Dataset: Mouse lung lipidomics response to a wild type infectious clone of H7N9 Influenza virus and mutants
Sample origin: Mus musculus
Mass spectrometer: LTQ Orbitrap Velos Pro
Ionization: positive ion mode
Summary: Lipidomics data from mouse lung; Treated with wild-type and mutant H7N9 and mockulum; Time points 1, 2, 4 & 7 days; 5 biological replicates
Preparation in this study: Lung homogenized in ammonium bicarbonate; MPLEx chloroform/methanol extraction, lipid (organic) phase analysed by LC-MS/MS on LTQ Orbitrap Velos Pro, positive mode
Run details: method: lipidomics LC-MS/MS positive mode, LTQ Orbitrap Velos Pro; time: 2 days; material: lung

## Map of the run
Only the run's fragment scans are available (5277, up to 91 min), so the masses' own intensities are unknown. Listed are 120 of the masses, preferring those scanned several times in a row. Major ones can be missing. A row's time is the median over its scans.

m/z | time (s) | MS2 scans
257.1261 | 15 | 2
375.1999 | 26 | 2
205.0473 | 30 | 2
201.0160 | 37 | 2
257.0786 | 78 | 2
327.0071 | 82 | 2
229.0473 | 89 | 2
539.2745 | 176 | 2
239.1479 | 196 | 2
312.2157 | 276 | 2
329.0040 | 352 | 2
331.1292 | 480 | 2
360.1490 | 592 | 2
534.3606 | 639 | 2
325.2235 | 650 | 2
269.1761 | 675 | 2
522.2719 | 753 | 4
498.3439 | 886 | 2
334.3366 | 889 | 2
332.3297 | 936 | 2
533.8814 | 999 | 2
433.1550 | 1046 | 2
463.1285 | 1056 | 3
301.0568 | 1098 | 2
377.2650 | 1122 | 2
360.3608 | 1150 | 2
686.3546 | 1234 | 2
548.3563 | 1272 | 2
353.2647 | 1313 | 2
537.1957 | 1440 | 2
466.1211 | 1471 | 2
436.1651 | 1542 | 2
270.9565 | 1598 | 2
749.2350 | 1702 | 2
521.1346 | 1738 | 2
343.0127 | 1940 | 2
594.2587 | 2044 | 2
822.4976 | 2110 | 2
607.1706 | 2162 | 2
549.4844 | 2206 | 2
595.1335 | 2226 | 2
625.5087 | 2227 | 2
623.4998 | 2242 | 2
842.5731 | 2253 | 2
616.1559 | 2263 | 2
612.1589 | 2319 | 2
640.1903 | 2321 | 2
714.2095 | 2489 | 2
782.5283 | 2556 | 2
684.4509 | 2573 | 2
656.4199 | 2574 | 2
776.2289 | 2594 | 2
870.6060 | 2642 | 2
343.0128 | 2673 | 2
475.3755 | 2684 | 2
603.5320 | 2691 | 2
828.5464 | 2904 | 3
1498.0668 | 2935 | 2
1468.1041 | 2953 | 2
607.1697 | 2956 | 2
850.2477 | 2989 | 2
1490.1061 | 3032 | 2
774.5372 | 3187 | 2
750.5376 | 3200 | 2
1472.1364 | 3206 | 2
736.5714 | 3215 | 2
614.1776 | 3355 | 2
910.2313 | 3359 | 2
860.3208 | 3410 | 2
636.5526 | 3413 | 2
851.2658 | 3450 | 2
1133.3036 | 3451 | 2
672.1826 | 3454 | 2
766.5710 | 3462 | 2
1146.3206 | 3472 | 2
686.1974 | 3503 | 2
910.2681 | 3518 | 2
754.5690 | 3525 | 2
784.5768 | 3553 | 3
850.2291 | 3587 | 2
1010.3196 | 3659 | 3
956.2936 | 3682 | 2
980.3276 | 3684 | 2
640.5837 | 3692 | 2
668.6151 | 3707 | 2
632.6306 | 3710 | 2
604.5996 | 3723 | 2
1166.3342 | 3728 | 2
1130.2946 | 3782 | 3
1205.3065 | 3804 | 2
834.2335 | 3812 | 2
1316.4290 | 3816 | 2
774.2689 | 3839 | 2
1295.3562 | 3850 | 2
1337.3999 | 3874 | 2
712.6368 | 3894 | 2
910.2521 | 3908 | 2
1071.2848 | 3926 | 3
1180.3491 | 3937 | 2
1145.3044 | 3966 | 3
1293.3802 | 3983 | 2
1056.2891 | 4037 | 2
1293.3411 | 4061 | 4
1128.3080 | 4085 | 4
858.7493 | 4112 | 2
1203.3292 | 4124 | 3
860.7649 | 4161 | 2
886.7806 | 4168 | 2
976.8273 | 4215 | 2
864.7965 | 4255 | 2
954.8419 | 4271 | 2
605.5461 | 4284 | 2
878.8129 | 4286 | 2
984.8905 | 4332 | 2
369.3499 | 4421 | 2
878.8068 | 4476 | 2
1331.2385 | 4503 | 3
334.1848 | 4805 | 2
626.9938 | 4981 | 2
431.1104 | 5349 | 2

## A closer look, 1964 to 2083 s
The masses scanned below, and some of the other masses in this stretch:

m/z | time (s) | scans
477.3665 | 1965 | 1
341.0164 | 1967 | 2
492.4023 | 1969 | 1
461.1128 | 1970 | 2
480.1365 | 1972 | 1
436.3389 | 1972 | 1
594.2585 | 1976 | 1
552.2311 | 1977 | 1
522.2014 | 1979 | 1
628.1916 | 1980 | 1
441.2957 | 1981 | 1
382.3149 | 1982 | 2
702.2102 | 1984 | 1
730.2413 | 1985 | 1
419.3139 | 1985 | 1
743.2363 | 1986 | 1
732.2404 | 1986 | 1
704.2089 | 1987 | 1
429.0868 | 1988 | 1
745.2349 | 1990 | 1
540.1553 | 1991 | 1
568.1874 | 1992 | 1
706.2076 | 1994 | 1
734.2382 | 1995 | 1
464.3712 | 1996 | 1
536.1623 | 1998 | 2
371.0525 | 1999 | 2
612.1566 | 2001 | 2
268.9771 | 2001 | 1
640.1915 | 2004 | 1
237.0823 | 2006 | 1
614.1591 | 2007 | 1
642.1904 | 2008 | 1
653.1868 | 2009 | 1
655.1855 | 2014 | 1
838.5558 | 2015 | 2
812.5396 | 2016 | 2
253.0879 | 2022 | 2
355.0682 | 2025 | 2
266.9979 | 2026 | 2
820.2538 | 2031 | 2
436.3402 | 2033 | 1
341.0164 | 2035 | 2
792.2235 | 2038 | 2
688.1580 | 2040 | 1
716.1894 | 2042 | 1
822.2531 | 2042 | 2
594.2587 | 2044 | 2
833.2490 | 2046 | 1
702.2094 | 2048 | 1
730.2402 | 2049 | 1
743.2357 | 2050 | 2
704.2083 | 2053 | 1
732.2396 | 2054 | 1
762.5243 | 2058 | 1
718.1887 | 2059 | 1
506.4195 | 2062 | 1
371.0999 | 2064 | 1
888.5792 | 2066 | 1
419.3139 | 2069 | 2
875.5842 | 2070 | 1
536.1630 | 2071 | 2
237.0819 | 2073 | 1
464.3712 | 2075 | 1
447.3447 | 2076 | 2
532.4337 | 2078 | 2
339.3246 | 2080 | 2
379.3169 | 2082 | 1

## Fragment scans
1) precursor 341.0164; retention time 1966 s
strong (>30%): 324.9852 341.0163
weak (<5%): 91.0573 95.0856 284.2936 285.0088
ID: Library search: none. Ranked ion formulas (unconfirmed): C14H14ClN2O2S2+, score 0.30.

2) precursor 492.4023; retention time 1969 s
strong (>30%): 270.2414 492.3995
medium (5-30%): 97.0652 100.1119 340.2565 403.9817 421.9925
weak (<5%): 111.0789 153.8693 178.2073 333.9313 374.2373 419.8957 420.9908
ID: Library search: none. Ranked ion formulas (unconfirmed): C30H54NO4+, score 0.42. Fragments with one fitting formula: 100.1119 C6H14N+, 97.0652 C6H9O+.

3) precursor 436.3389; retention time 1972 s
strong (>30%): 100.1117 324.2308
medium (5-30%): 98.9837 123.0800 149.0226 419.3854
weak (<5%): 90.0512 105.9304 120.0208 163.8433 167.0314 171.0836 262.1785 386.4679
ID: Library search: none. Ranked ion formulas (unconfirmed): C26H46NO4+, score 0.40. Fragments with one fitting formula: 100.1117 C6H14N+.

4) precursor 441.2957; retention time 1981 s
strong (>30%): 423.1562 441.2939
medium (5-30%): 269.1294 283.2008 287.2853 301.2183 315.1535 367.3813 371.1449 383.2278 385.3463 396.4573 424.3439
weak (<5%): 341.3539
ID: Best ion formula, uncertain: C26H42NaO4+. Another ion of the same compound would help confirm this.

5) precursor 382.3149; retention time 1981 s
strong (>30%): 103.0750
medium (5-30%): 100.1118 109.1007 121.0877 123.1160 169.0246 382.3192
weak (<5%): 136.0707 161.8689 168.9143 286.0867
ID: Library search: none. No confident formula. Fragments with one fitting formula: 123.1160 C9H15+, 109.1007 C8H13+, 100.1118 C6H14N+.

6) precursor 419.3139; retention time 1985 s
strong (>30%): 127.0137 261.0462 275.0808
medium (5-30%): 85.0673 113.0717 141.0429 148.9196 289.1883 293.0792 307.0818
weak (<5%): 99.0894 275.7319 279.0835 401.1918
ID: Best ion formula, uncertain: C26H43O4+. This scan alone may not settle the call. Some main peaks are unassigned, so the spectrum may be mixed.

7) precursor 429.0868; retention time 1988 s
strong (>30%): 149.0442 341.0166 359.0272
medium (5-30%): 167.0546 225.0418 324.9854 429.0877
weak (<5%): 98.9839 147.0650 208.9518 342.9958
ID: Likely siloxane background ion.

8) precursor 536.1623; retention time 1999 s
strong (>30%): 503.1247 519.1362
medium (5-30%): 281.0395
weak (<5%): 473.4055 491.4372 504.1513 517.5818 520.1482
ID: Likely siloxane background ion. This scan alone may not settle the call.

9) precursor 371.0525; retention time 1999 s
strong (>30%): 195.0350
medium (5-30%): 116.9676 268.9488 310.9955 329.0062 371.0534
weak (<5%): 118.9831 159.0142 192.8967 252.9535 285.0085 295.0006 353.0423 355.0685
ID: Likely metal adduct ion. This scan alone may not settle the call.

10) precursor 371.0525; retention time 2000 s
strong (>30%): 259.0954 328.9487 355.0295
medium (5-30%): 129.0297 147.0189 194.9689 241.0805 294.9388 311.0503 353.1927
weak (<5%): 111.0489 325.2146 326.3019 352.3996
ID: Likely metal adduct ion. This scan alone may not settle the call.

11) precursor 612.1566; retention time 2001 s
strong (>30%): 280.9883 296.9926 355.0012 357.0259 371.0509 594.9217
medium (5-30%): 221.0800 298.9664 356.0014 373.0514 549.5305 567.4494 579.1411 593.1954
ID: Likely siloxane background ion. This scan alone may not settle the call.

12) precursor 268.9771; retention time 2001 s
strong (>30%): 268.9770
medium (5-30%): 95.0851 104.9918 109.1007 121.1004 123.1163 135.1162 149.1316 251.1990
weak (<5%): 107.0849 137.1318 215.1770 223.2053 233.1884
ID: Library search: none. No confident formula.

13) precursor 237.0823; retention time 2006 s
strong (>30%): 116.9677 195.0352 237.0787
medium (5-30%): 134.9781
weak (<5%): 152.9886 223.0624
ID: Likely inorganic or metal-containing ion.

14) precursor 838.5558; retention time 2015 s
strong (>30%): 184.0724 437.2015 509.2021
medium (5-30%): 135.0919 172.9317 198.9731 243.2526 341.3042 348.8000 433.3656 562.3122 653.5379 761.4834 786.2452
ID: Ion C46H81NO10P+, likely [M]+ of C46H81NO10P; structure open. Class: Glycerophospholipids.
Peaks: 562.3122 C27H49NO9P+; 433.3656 C28H49O3+; 341.3042 C21H41O3+; 184.0724 C5H15NO4P+

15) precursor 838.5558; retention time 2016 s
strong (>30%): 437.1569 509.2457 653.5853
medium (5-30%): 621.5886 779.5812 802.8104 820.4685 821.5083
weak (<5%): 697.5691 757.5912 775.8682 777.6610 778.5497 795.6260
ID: Best ion formula, uncertain: C46H81NO10P+. This scan alone may not settle the call.
Peaks: 653.5853 C44H77O3+

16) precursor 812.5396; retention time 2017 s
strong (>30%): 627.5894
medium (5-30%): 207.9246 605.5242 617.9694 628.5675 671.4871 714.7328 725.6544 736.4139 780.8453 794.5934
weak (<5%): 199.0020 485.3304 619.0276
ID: Best ion formula, uncertain: C44H79NO10P+.

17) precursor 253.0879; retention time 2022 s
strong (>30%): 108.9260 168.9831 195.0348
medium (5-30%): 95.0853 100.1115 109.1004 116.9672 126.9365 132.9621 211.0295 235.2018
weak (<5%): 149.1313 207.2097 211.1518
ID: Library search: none. No confident formula. Fragments with one fitting formula: 109.1004 C8H13+, 95.0853 C7H11+.

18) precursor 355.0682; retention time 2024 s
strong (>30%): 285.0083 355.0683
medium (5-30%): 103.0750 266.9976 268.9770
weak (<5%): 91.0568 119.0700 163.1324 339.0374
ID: Likely siloxane background ion.

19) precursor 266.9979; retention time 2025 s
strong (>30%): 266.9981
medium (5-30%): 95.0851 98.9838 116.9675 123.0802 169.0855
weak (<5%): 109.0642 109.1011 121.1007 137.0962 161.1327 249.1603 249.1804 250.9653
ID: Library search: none. No confident formula.

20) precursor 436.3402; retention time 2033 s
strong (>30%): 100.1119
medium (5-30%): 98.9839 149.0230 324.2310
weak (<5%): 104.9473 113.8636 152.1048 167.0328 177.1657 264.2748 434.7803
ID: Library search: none. Ranked ion formulas (unconfirmed): C26H46NO4+, score 0.53. If right, neutral C26H45NO4, [M+H]+. Assuming C26H46NO4+: fragments: 167.0328 C8H7O4+, 149.0230 C8H5O3+, 100.1119 C6H14N+.

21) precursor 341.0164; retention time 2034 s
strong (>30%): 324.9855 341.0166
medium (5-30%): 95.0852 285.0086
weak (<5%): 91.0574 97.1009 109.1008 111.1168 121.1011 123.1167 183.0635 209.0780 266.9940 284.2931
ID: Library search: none. Ranked ion formulas (unconfirmed): C10H15O9P2+, score 0.29. Fragments with one fitting formula: 95.0852 C7H11+.

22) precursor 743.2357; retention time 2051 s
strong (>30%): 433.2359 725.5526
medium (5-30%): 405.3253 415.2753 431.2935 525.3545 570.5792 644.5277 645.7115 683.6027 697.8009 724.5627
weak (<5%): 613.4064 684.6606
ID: Best ion formula, uncertain: C33H43O19+.
Peaks: 433.2359 C28H33O4+
Ranked candidates for C33H42O19 [M+H]+: Troxerutin, CC1OC(OCC2OC(Oc3c(-c4ccc(OCCO)c(OCCO)c4)oc4cc(OCCO)cc(O)c4c3=O)C(O)C(O)C2O)C(O)C(O)C1O: 28%; something else: 72%

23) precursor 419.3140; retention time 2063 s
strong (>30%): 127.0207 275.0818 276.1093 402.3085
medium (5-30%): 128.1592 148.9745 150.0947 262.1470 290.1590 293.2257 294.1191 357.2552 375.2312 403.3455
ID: Best ion formula, uncertain: C26H43O4+. This scan alone may not settle the call. Some main peaks are unassigned, so the spectrum may be mixed.

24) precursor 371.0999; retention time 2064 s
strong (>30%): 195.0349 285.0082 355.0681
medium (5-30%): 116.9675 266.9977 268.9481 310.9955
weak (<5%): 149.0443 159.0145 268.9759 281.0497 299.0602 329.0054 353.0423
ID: Likely siloxane background ion.

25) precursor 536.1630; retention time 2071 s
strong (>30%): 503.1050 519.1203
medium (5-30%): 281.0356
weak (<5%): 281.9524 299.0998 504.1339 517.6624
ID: Likely siloxane background ion. This scan alone may not settle the call.

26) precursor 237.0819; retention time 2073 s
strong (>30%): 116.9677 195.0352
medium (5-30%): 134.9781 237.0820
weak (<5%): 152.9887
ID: Likely inorganic or metal-containing ion.

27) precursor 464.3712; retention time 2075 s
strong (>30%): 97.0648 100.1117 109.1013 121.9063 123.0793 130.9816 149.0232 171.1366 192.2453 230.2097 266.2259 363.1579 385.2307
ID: Best ion formula, uncertain: C28H50NO4+.
Peaks: 230.2097 C13H28NO2+; 171.1366 C10H19O2+; 149.0232 C8H5O3+; 123.0793 C8H11O+; 109.1013 C8H13+; 100.1117 C6H14N+; 97.0648 C6H9O+

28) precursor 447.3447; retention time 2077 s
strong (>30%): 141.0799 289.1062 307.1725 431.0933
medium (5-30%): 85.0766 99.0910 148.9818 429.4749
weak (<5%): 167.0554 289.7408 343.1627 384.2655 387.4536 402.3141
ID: Best ion formula, uncertain: C28H47O4+. This scan alone may not settle the call. Some main peaks are unassigned, so the spectrum may be mixed.

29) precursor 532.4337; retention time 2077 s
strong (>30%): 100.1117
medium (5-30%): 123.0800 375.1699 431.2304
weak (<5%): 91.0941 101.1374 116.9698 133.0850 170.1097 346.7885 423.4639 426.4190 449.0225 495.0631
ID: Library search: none. Ranked ion formulas (unconfirmed): C33H58NO4+, score 0.10. Fragments with one fitting formula: 100.1117 C6H14N+.

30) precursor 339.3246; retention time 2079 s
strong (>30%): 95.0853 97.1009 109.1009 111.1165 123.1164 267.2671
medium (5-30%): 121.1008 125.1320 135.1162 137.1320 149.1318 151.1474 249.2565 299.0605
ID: Ion C22H43O2+, likely [M+H]+ of C22H42O2; structure open.
Peaks: 267.2671 C18H35O+ loss of C4H8O; 249.2565 C18H33+ loss of C4H10O2; 151.1474 C11H19+; 149.1318 C11H17+; 137.1320 C10H17+; 135.1162 C10H15+; 125.1320 C9H17+; 123.1164 C9H15+; 121.1008 C9H13+; 111.1165 C8H15+; 109.1009 C8H13+; 97.1009 C7H13+; 95.0853 C7H11+

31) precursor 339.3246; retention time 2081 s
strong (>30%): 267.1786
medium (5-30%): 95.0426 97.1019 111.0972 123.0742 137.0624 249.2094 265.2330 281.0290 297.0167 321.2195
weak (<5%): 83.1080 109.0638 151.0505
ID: Composition C22H43O2+; not identified further. This scan alone may not settle the call. Some main peaks are unassigned, so the spectrum may be mixed.

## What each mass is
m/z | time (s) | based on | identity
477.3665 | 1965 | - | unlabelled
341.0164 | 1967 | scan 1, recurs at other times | unlabelled (perhaps background, or a peak's tail)
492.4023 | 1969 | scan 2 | unlabelled
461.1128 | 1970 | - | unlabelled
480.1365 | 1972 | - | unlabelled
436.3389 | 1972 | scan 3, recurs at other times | unlabelled (perhaps background, or a peak's tail)
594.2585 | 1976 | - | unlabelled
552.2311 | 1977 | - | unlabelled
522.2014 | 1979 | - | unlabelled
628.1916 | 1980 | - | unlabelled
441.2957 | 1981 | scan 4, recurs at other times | tentatively C26H42NaO4+ (perhaps background, or a peak's tail)
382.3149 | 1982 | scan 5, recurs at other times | unlabelled (perhaps background, or a peak's tail)
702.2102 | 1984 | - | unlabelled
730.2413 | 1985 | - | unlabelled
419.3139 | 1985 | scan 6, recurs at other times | tentatively C26H43O4+ (the spectrum may be mixed) (perhaps background, or a peak's tail)
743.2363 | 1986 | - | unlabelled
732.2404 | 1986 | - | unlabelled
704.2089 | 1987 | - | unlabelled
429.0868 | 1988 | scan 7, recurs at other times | probably a siloxane background ion (perhaps background, or a peak's tail)
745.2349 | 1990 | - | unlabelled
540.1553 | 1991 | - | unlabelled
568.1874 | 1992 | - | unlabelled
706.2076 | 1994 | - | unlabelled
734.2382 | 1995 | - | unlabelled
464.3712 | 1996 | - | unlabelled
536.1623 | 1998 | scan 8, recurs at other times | probably a siloxane background ion (perhaps background, or a peak's tail)
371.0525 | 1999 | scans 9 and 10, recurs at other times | probably a metal adduct ion (perhaps background, or a peak's tail)
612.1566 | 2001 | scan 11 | probably a siloxane background ion
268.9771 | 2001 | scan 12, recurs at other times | unlabelled (perhaps background, or a peak's tail)
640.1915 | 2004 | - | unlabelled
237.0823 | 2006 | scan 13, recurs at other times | probably an inorganic or metal-containing ion (perhaps background, or a peak's tail)
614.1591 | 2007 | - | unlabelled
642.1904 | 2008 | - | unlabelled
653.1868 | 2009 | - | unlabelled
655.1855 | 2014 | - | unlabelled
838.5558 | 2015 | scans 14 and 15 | probably C46H81NO10P [M]+
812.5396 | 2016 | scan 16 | tentatively C44H79NO10P+
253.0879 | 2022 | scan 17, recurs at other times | unlabelled (perhaps background, or a peak's tail)
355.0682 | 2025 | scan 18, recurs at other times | probably a siloxane background ion (perhaps background, or a peak's tail)
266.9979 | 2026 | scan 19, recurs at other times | unlabelled (perhaps background, or a peak's tail)
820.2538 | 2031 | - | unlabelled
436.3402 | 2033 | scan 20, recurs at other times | unlabelled (perhaps background, or a peak's tail)
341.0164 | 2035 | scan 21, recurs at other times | unlabelled (perhaps background, or a peak's tail)
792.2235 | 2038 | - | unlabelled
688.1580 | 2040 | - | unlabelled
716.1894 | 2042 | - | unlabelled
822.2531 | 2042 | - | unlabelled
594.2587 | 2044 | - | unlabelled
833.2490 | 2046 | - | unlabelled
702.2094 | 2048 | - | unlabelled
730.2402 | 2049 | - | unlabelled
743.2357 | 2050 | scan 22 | tentatively C33H43O19+
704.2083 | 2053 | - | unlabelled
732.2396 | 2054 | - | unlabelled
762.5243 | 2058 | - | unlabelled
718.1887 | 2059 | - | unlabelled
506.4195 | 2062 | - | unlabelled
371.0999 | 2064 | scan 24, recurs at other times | probably a siloxane background ion (perhaps background, or a peak's tail)
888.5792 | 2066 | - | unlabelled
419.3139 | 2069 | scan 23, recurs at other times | tentatively C26H43O4+ (the spectrum may be mixed) (perhaps background, or a peak's tail)
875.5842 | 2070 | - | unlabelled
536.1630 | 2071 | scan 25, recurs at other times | probably a siloxane background ion (perhaps background, or a peak's tail)
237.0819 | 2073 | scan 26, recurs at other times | probably an inorganic or metal-containing ion (perhaps background, or a peak's tail)
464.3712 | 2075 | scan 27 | tentatively C28H50NO4+
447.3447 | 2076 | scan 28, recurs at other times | tentatively C28H47O4+ (the spectrum may be mixed) (perhaps background, or a peak's tail)
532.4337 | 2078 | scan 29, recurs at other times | unlabelled (perhaps background, or a peak's tail)
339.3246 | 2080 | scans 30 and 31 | probably C22H42O2 [M+H]+
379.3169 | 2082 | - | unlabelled